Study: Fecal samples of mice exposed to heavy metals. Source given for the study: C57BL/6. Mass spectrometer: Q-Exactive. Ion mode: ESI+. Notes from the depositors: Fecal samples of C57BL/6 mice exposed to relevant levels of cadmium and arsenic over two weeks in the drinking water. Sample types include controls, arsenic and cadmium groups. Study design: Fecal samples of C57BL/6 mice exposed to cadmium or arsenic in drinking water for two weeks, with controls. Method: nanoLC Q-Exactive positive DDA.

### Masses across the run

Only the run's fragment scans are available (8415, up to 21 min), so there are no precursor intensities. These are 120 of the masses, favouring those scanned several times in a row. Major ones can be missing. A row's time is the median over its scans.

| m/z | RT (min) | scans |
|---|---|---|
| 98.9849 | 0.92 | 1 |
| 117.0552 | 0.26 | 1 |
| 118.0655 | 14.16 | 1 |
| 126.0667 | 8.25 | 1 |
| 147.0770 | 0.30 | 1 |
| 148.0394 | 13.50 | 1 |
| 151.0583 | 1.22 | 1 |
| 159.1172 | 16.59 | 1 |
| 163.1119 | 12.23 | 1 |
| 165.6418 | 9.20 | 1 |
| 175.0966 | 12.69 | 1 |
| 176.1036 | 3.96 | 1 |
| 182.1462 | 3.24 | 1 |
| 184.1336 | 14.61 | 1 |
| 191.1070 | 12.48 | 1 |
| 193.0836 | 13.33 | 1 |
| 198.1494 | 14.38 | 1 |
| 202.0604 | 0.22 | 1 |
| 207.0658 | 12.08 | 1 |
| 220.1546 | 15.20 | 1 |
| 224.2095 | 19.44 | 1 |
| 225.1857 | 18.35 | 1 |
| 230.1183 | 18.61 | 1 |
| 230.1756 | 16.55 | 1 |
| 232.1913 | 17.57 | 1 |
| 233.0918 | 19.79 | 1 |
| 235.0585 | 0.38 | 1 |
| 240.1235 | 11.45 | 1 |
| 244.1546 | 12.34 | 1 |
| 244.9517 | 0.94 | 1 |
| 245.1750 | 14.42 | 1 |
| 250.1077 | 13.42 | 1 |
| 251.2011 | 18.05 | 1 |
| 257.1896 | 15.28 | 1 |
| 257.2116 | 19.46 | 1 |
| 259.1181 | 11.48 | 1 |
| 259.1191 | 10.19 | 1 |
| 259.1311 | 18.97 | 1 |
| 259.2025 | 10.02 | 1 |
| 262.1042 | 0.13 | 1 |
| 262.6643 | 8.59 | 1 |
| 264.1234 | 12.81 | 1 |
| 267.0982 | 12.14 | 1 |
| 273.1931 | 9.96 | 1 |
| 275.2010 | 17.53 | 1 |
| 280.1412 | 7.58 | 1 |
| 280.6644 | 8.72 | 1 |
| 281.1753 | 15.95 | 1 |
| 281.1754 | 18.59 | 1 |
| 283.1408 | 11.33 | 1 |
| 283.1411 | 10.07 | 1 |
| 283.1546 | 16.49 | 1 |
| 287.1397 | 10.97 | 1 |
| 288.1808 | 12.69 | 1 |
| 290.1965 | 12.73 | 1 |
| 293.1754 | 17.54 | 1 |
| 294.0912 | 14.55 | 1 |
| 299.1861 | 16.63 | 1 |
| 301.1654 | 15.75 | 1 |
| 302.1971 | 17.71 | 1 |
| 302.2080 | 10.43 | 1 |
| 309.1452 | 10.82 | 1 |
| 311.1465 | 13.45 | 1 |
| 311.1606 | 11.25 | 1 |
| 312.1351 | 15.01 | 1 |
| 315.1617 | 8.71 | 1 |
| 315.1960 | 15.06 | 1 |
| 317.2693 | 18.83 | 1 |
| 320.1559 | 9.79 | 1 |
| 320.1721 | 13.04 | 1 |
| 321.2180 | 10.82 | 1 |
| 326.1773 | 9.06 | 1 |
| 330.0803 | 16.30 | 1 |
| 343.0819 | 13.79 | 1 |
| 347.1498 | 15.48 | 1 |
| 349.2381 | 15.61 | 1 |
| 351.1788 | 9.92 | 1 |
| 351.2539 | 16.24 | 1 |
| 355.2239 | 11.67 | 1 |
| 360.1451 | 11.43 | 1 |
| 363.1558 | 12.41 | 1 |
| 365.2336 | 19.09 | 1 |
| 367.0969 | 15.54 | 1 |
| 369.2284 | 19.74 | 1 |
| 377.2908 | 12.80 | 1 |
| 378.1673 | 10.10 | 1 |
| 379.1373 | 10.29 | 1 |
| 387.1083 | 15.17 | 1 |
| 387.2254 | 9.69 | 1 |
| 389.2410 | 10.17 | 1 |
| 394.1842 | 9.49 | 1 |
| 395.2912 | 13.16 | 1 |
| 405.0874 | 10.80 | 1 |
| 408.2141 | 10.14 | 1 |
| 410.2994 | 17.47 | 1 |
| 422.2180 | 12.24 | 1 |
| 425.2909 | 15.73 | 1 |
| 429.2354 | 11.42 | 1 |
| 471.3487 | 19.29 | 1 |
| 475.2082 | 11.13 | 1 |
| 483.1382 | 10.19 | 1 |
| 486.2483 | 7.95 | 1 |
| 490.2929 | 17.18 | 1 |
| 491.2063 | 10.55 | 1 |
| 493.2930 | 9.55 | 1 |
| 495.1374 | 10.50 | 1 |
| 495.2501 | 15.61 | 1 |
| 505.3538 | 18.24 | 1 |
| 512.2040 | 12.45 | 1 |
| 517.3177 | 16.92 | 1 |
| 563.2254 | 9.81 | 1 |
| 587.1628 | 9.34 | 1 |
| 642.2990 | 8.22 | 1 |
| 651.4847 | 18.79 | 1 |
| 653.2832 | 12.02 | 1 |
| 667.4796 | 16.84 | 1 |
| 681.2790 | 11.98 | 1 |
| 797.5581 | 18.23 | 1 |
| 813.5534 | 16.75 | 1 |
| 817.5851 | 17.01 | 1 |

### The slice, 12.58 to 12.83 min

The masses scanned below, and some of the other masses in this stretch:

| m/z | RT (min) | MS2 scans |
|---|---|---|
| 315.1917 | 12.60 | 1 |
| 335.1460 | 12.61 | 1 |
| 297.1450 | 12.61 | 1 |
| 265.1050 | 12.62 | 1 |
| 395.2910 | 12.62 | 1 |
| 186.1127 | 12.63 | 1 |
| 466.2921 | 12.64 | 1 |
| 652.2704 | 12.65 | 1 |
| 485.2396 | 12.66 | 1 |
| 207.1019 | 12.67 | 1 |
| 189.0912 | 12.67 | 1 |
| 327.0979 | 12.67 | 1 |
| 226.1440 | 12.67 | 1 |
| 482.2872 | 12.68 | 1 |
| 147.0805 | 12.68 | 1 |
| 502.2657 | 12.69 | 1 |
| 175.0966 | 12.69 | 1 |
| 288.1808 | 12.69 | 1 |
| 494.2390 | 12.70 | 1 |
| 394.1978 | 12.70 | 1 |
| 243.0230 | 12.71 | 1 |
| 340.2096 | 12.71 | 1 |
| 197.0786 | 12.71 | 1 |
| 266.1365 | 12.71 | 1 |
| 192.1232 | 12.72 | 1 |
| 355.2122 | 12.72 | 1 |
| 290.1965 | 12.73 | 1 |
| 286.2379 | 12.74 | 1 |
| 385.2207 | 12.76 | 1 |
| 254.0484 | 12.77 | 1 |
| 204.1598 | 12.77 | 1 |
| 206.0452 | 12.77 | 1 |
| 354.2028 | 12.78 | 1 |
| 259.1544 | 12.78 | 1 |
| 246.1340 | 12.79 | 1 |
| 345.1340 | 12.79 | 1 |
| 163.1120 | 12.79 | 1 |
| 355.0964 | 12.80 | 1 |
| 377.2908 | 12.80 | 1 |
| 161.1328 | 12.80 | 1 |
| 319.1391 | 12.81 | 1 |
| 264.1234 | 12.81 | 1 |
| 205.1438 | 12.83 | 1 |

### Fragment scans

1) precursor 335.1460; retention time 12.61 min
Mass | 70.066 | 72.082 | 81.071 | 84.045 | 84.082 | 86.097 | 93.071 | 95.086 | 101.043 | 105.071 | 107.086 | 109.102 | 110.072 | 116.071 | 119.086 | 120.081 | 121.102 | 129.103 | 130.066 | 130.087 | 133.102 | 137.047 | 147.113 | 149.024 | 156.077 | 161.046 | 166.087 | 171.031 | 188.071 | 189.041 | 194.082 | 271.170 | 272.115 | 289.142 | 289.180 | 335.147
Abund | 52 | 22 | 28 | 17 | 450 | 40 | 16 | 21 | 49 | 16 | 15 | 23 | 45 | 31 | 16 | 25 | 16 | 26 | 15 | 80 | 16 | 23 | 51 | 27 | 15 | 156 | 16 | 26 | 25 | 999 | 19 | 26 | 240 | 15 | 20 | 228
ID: [M+H]+ of C14H26N2O3S2, probably Lipoyllysine, NC(CCCCNC(=O)CCCCC1CCSS1)C(=O)O. Likely class: Dithiolanes.
Peak assignments: m/z 335.147 C14H27N2O3S2+ (precursor); m/z 272.115 C13H22NOS2+; m/z 189.041 C8H13OS2+; m/z 161.046 C7H13S2+; m/z 147.113 C6H15N2O2+; m/z 130.087 C6H12NO2+; m/z 101.043 C5H9S+; m/z 86.097 C5H12N+; m/z 84.082 C5H10N+; m/z 70.066 C4H8N+
Chance of each structure for C14H26N2O3S2 [M+H]+: Lipoyllysine, NC(CCCCNC(=O)CCCCC1CCSS1)C(=O)O 70%; 6-amino-2-[5-(dithiolan-3-yl)pentanoylamino]hexanoic acid, NCCCCC(NC(=O)CCCCC1CCSS1)C(=O)O 4%; none of these 26%

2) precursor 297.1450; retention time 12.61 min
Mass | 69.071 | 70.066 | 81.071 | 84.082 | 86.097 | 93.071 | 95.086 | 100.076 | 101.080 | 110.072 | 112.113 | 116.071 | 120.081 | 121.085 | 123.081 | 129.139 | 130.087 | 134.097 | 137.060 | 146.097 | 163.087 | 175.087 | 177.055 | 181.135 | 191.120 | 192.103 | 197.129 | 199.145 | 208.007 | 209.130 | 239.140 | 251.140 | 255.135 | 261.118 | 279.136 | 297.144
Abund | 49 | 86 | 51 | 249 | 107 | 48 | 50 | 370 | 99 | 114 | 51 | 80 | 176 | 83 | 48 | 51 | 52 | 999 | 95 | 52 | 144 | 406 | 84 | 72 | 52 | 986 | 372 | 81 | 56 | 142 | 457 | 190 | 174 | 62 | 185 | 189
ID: Best ion formula, uncertain: C14H21N2O5+. This spectrum alone may not be enough to confirm it.
Peak assignments: m/z 297.144 C14H21N2O5+ (precursor); m/z 279.136 C14H19N2O4+; m/z 255.135 C12H19N2O4+; m/z 251.140 C13H19N2O3+; m/z 239.140 C12H19N2O3+; m/z 209.130 C11H17N2O2+; m/z 199.145 C10H19N2O2+; m/z 197.129 C10H17N2O2+; m/z 192.103 C11H14NO2+; m/z 181.135 C10H17N2O+; m/z 177.055 C10H9O3+; m/z 175.087 C10H11N2O+; m/z 163.087 C9H11N2O+; m/z 146.097 C10H12N+; m/z 137.060 C8H9O2+; m/z 134.097 C9H12N+; m/z 130.087 C6H12NO2+; m/z 129.139 C7H17N2+; m/z 123.081 C8H11O+; m/z 120.081 C8H10N+; m/z 116.071 C5H10NO2+; m/z 112.113 C7H14N+; m/z 100.076 C5H10NO+; m/z 95.086 C7H11+; m/z 93.071 C7H9+; m/z 86.097 C5H12N+; m/z 84.082 C5H10N+; m/z 81.071 C6H9+; m/z 70.066 C4H8N+; m/z 69.071 C5H9+

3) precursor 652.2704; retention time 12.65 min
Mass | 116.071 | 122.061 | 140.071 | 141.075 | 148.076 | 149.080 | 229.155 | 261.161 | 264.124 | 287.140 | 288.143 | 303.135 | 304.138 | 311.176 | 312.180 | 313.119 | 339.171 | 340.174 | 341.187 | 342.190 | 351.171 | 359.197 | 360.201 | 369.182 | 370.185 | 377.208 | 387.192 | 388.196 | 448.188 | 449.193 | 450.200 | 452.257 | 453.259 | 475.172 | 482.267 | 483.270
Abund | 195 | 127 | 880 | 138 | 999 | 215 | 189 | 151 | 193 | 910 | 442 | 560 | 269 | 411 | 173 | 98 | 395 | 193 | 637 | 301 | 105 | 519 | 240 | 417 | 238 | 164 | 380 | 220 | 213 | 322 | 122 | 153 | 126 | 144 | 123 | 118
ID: Neutral losses: C8H13NO5 to 449.193. Fragments with one fitting formula: 122.061 C7H8NO+, 116.071 C5H10NO2+. Ranked ion formulas (unconfirmed): C34H42N3O8S+, score 0.10. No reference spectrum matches.

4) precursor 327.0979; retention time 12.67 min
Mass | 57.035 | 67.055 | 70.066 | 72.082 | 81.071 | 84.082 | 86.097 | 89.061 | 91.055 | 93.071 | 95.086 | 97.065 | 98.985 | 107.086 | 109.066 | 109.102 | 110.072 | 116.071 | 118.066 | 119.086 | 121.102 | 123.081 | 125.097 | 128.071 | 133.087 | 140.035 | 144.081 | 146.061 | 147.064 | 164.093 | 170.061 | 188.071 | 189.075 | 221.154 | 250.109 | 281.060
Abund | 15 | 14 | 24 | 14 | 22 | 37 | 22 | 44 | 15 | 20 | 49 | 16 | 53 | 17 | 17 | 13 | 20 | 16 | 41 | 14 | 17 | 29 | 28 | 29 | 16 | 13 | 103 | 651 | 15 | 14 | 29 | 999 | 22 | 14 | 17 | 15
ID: Ranked ion formulas (unconfirmed): C17H15N2O5+, score 0.52. The first would be C17H14N2O5 as [M+H]+. Assuming C17H15N2O5+: assigned ions: 188.071 C11H10NO2+, 146.061 C9H8NO+, 144.081 C10H10N+, 118.066 C8H8N+. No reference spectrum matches.

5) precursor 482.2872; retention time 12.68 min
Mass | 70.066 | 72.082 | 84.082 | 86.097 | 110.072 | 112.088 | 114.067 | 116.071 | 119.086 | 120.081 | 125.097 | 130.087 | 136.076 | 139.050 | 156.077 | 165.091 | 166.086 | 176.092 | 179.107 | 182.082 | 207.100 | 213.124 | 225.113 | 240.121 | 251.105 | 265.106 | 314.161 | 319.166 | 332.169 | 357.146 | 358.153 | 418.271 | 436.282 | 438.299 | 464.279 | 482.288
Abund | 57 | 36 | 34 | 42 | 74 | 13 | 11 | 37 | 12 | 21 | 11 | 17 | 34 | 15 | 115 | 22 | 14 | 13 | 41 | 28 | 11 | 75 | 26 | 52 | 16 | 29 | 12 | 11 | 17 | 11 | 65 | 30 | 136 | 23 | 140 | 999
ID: The ion is C24H40N3O7+.
Peak assignments: m/z 482.288 C24H40N3O7+ (precursor); m/z 464.279 C24H38N3O6+; m/z 438.299 C23H40N3O5+; m/z 436.282 C23H38N3O5+; m/z 418.271 C23H36N3O4+; m/z 319.166 C17H23N2O4+; m/z 314.161 C15H24NO6+; m/z 251.105 C12H15N2O4+; m/z 240.121 C7H18N3O6+; m/z 225.113 C12H17O4+; m/z 213.124 C10H17N2O3+; m/z 207.100 C7H15N2O5+; m/z 182.082 C9H12NO3+; m/z 179.107 C11H15O2+; m/z 176.092 C7H14NO4+; m/z 165.091 C10H13O2+; m/z 156.077 C6H10N3O2+; m/z 139.050 C6H7N2O2+; m/z 136.076 C8H10NO+; m/z 130.087 C6H12NO2+; m/z 125.097 C8H13O+; m/z 120.081 C8H10N+; m/z 119.086 C9H11+; m/z 116.071 C5H10NO2+; m/z 114.067 C4H8N3O+; m/z 112.088 C5H10N3+; m/z 110.072 C5H8N3+; m/z 86.097 C5H12N+; m/z 84.082 C5H10N+; m/z 72.082 C4H10N+; m/z 70.066 C4H8N+

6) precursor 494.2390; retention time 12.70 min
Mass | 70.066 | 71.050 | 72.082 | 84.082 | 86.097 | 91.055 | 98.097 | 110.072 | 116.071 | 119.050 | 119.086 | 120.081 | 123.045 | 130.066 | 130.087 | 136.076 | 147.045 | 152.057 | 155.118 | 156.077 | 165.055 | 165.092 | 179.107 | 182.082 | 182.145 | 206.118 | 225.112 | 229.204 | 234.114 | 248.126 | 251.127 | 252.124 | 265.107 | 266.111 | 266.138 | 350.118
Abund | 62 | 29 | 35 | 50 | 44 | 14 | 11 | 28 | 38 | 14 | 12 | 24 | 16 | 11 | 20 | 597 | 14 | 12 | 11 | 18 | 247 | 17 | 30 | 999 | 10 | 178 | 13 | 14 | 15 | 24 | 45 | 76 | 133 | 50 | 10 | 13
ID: Fragments with one fitting formula: 136.076 C8H10NO+, 84.082 C5H10N+, 70.066 C4H8N+. No formula scored well. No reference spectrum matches.

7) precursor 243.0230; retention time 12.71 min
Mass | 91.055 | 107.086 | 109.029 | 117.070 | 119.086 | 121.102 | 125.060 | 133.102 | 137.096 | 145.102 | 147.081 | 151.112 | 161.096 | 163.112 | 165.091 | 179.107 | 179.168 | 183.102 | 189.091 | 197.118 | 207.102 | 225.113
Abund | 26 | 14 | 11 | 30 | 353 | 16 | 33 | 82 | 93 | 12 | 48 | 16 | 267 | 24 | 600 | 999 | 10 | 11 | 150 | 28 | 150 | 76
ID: No formula scored well. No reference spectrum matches.

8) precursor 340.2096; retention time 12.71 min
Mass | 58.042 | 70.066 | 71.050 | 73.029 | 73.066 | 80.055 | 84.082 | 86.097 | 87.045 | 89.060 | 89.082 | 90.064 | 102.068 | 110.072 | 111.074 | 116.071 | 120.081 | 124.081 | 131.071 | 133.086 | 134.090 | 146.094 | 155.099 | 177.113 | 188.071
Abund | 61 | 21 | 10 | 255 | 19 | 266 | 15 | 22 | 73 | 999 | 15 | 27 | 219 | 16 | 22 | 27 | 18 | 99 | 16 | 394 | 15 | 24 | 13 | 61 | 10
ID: Fragments with one fitting formula: 133.086 C6H13O3+, 89.060 C4H9O2+, 87.045 C4H7O2+, 73.029 C3H5O2+. No formula scored well. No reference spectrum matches.

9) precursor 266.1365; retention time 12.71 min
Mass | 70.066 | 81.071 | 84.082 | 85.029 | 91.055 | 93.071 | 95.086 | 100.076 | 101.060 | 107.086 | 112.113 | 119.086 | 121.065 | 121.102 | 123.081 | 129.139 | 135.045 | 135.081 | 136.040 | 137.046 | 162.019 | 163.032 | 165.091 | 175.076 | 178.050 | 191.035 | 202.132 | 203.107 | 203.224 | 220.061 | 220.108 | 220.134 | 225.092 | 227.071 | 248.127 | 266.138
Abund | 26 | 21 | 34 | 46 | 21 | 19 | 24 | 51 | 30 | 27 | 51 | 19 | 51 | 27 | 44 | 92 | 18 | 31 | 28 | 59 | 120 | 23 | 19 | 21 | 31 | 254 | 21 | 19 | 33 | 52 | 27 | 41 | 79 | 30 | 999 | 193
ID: Best ion formula, uncertain: C12H21NNaO4+. Another ion of the same compound would help confirm this.
Peak assignments: m/z 266.138 C12H21NNaO4+ (precursor); m/z 248.127 C12H19NNaO3+; m/z 123.081 C8H11O+; m/z 121.065 C8H9O+; m/z 112.113 C7H14N+; m/z 100.076 C5H10NO+; m/z 85.029 C4H5O2+

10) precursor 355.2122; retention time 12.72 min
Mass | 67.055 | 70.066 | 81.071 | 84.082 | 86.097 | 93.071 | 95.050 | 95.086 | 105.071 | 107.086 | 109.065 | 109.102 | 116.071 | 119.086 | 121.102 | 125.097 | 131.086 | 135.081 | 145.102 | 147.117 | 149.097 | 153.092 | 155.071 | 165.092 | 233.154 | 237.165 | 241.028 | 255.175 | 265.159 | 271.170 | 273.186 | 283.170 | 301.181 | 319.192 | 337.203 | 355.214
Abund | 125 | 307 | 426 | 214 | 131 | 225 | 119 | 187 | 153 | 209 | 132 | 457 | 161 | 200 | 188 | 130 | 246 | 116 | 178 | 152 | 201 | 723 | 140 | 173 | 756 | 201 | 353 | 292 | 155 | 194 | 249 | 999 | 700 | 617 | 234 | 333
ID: Neutral losses: H2O to 337.203, 2 H2O to 319.192, 3 H2O to 301.181. Fragments with one fitting formula: 155.071 C8H11O3+, 149.097 C10H13O+, 147.117 C11H15+, 145.102 C11H13+, 135.081 C9H11O+, 131.086 C10H11+, 125.097 C8H13O+, 121.102 C9H13+, 119.086 C9H11+, 116.071 C5H10NO2+, 109.102 C8H13+, 109.065 C7H9O+, 107.086 C8H11+, 105.071 C8H9+, 95.086 C7H11+, 95.050 C6H7O+, 93.071 C7H9+, 86.097 C5H12N+, 84.082 C5H10N+, 81.071 C6H9+, 70.066 C4H8N+, 67.055 C5H7+. No formula scored well. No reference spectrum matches.

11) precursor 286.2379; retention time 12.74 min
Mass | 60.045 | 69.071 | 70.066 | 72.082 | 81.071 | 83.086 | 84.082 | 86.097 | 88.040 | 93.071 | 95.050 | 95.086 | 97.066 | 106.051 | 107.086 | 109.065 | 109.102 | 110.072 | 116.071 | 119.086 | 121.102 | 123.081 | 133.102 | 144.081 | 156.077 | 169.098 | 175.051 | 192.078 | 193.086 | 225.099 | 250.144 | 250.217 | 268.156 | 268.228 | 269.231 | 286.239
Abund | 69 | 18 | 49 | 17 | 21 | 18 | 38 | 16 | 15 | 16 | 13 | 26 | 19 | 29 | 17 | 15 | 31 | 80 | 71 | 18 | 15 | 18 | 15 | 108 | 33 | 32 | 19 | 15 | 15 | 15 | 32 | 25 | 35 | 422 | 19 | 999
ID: Best ion formula, uncertain: C16H32NO3+.
Peak assignments: m/z 286.239 C16H32NO3+ (precursor); m/z 268.228 C16H30NO2+; m/z 250.217 C16H28NO+; m/z 123.081 C8H11O+; m/z 119.086 C9H11+; m/z 116.071 C5H10NO2+; m/z 109.102 C8H13+; m/z 106.051 C3H8NO3+; m/z 97.066 C6H9O+; m/z 95.086 C7H11+; m/z 84.082 C5H10N+; m/z 83.086 C6H11+; m/z 81.071 C6H9+; m/z 72.082 C4H10N+; m/z 70.066 C4H8N+; m/z 69.071 C5H9+; m/z 60.045 C2H6NO+

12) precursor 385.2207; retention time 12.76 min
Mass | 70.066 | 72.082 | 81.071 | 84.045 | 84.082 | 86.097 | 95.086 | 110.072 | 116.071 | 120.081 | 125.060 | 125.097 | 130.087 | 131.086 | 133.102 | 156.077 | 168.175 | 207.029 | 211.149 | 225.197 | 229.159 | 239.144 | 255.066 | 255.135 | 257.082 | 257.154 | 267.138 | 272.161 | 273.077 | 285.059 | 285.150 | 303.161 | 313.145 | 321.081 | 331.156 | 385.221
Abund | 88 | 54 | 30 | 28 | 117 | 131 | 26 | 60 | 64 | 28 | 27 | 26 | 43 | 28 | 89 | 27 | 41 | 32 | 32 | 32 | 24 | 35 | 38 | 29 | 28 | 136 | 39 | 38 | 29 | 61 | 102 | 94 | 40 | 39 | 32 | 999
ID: Fragments with one fitting formula: 168.175 C11H22N+, 156.077 C6H10N3O2+, 133.102 C10H13+, 131.086 C10H11+, 130.087 C6H12NO2+, 125.097 C8H13O+, 125.060 C7H9O2+, 120.081 C8H10N+, 116.071 C5H10NO2+, 110.072 C5H8N3+, 95.086 C7H11+, 86.097 C5H12N+, 84.082 C5H10N+, 84.045 C4H6NO+, 81.071 C6H9+, 72.082 C4H10N+, 70.066 C4H8N+. No formula scored well. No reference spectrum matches.

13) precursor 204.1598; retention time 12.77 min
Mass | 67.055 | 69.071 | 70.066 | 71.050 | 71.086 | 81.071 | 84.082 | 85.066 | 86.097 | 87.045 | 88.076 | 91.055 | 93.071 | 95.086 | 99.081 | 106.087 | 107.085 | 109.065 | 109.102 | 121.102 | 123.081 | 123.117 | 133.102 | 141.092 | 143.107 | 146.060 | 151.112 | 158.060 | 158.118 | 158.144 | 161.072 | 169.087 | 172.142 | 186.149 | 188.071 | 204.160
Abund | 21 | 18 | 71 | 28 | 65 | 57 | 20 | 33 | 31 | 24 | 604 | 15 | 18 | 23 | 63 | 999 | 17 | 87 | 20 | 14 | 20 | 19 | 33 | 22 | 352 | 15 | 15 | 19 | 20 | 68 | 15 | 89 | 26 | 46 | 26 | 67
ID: [M+H]+ of C10H21NO3, probably N,N-bis(2-hydroxyethyl)hexanamide, CCCCCC(=O)N(CCO)CCO. Likely class: Fatty Acyls.
Peak assignments: m/z 204.160 C10H22NO3+ (precursor); m/z 186.149 C10H20NO2+; m/z 143.107 C8H15O2+; m/z 109.065 C7H9O+; m/z 106.087 C4H12NO2+; m/z 99.081 C6H11O+; m/z 88.076 C4H10NO+; m/z 81.071 C6H9+; m/z 71.086 C5H11+; m/z 70.066 C4H8N+
Chance of each structure for C10H21NO3 [M+H]+: N,N-bis(2-hydroxyethyl)hexanamide, CCCCCC(=O)N(CCO)CCO 73%; none of these 27%

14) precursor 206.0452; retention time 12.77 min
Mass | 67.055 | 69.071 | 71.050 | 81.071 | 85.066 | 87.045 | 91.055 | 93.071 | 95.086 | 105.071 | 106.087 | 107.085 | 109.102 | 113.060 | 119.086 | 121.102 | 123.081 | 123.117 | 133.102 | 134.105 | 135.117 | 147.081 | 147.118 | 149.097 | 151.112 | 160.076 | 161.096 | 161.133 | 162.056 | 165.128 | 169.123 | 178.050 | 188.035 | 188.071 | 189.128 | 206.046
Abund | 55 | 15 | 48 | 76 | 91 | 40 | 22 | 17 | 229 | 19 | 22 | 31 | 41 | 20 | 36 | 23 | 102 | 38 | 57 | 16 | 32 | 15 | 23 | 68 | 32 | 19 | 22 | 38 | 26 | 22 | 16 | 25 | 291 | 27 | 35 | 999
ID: Neutral losses: H2O to 188.035. Fragments with one fitting formula: 91.055 C7H7+, 87.045 C4H7O2+, 81.071 C6H9+, 71.050 C4H7O+, 67.055 C5H7+. No formula scored well. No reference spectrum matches.

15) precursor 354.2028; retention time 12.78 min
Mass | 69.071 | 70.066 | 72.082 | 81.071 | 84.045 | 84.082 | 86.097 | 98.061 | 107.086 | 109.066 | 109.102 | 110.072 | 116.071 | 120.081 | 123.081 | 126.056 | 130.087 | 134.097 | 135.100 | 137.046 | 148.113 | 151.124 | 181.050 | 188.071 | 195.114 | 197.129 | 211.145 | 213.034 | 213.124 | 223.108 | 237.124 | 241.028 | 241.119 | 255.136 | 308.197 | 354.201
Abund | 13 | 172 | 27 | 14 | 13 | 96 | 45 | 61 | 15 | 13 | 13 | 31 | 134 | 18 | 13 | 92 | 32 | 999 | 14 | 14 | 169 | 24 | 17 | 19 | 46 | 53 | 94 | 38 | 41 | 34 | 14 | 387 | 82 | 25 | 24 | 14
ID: Fragments with one fitting formula: 148.113 C10H14N+, 134.097 C9H12N+, 126.056 C6H8NO2+, 116.071 C5H10NO2+, 98.061 C5H8NO+, 84.082 C5H10N+, 70.066 C4H8N+. No formula scored well. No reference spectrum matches.

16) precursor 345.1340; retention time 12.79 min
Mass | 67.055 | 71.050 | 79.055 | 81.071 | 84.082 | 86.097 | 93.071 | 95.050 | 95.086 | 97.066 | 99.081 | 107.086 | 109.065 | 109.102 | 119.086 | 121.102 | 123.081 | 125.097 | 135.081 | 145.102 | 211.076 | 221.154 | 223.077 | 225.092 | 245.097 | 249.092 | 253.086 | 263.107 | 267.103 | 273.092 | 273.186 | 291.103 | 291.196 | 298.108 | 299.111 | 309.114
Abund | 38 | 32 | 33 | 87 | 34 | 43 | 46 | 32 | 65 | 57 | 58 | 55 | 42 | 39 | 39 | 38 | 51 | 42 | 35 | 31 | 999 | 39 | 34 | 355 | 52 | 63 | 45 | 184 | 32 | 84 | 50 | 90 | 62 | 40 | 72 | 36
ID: Likely formula C19H20O6 ([M+H]+, ion C19H21O6+).
Peak assignments: m/z 291.103 C19H15O3+; m/z 273.092 C19H13O2+; m/z 263.107 C18H15O2+; m/z 249.092 C17H13O2+; m/z 245.097 C18H13O+; m/z 225.092 C15H13O2+; m/z 211.076 C14H11O2+; m/z 125.097 C8H13O+; m/z 123.081 C8H11O+; m/z 109.065 C7H9O+; m/z 107.086 C8H11+; m/z 99.081 C6H11O+; m/z 97.066 C6H9O+; m/z 95.086 C7H11+; m/z 93.071 C7H9+; m/z 81.071 C6H9+
Chance of each structure for C19H20O6 [M+H]+: carpinontriol B, O=C1CCc2ccc(O)c(c2)-c2cc(ccc2O)CC(O)C(O)C1O 5%; O=C1CC(O)Cc2ccc(O)c(c2)-c2cc(ccc2O)CC(O)C1O 5%; Carpinontriol A, O=C1CC(O)C(O)Cc2ccc(O)c(c2)-c2cc(ccc2O)CC1O 4%; none of these 86%

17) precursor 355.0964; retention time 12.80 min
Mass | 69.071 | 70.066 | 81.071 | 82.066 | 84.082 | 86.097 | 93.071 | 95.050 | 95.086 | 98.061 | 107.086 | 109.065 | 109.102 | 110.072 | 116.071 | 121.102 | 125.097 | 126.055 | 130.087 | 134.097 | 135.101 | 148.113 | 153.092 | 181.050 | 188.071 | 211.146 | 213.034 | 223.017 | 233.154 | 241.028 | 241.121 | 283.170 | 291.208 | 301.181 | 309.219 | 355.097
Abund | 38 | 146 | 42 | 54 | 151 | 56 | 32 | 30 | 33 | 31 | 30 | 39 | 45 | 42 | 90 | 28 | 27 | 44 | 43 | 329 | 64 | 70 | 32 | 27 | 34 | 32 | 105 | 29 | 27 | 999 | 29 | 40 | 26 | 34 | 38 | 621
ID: Fragments with one fitting formula: 148.113 C10H14N+, 134.097 C9H12N+, 116.071 C5H10NO2+, 86.097 C5H12N+, 84.082 C5H10N+, 82.066 C5H8N+, 70.066 C4H8N+. Ranked ion formulas (unconfirmed): C15H19N2O6S+, score 0.46; C18H16ClN4O2+, score 0.21. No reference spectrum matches.

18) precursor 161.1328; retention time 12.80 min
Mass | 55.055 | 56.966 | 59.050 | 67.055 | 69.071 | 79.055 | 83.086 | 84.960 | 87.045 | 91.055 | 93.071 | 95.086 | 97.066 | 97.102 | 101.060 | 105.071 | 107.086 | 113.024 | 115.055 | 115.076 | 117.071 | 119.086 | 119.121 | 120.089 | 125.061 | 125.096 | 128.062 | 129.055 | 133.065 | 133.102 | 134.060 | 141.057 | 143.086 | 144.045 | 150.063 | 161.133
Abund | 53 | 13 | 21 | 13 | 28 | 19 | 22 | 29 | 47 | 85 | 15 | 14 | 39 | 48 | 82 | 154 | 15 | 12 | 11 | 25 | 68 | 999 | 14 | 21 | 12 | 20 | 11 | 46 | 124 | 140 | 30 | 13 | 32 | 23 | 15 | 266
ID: The ion is C12H17+.
Peak assignments: m/z 161.133 C12H17+ (precursor); m/z 133.102 C10H13+; m/z 119.086 C9H11+; m/z 117.071 C9H9+; m/z 105.071 C8H9+; m/z 97.102 C7H13+; m/z 91.055 C7H7+; m/z 55.055 C4H7+
Chance of each structure for C12H18O [M+H-H2O]+: Propofol, CC(C)c1cccc(C(C)C)c1O 34%; p-Hydroxydiisopropylbenzene, CC(C)c1ccc(C(C)(C)O)cc1 4%; none of these 62%

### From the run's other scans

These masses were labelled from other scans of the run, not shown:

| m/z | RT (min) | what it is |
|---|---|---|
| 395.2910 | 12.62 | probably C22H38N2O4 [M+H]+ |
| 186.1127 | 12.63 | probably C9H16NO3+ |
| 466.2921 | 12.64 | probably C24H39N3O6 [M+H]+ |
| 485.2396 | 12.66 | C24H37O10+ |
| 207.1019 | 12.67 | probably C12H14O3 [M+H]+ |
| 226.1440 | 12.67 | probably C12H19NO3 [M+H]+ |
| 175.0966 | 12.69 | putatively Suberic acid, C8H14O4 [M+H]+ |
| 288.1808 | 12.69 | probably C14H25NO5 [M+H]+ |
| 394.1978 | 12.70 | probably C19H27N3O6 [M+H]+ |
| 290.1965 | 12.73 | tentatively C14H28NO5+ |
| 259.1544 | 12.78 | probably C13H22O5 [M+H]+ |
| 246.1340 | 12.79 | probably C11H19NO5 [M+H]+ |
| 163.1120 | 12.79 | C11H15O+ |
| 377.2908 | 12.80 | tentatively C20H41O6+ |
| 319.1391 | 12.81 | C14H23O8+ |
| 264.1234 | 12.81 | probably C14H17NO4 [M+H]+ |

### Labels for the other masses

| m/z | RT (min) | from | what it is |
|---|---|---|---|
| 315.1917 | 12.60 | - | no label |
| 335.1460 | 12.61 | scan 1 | likely Lipoyllysine, C14H26N2O3S2 [M+H]+ |
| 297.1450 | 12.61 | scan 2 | tentatively C14H21N2O5+ |
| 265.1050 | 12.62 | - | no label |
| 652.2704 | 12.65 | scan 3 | no label |
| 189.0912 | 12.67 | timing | probably [M+H-H2O]+ of the molecule that gives 207.1019 (C12H14O3) |
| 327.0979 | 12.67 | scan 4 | no label |
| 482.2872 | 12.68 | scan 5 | C24H40N3O7+ |
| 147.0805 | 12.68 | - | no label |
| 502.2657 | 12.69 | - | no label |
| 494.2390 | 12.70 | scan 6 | no label |
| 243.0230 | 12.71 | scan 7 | no label |
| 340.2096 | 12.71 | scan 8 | no label |
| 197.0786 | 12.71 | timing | probably [M+Na]+ of the molecule that gives 175.0966 (putatively Suberic acid) |
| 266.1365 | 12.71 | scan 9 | tentatively C12H21NNaO4+ |
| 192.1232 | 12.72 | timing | probably [M+NH4]+ of the molecule that gives 175.0966 (putatively Suberic acid) |
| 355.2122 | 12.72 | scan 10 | no label |
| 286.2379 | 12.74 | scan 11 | tentatively C16H32NO3+ |
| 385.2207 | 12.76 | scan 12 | no label |
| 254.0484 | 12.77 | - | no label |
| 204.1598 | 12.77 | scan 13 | likely N,N-bis(2-hydroxyethyl)hexanamide, C10H21NO3 [M+H]+, usually a lab contaminant |
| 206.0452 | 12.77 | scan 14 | no label |
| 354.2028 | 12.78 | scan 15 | no label |
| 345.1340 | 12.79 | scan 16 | probably C19H20O6 [M+H]+ |
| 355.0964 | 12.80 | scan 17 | no label |
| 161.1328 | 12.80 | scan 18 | C12H17+ |
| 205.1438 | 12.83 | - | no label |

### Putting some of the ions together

- At 12.67 min, 2 masses probably come from one molecule, C12H14O3: 207.1019 [M+H]+ and 189.0912 [M+H-H2O]+.
- At 12.69 min, 3 masses probably come from one molecule, putatively Suberic acid (C8H14O4): 175.0966 [M+H]+, 197.0786 [M+Na]+ and 192.1232 [M+NH4]+.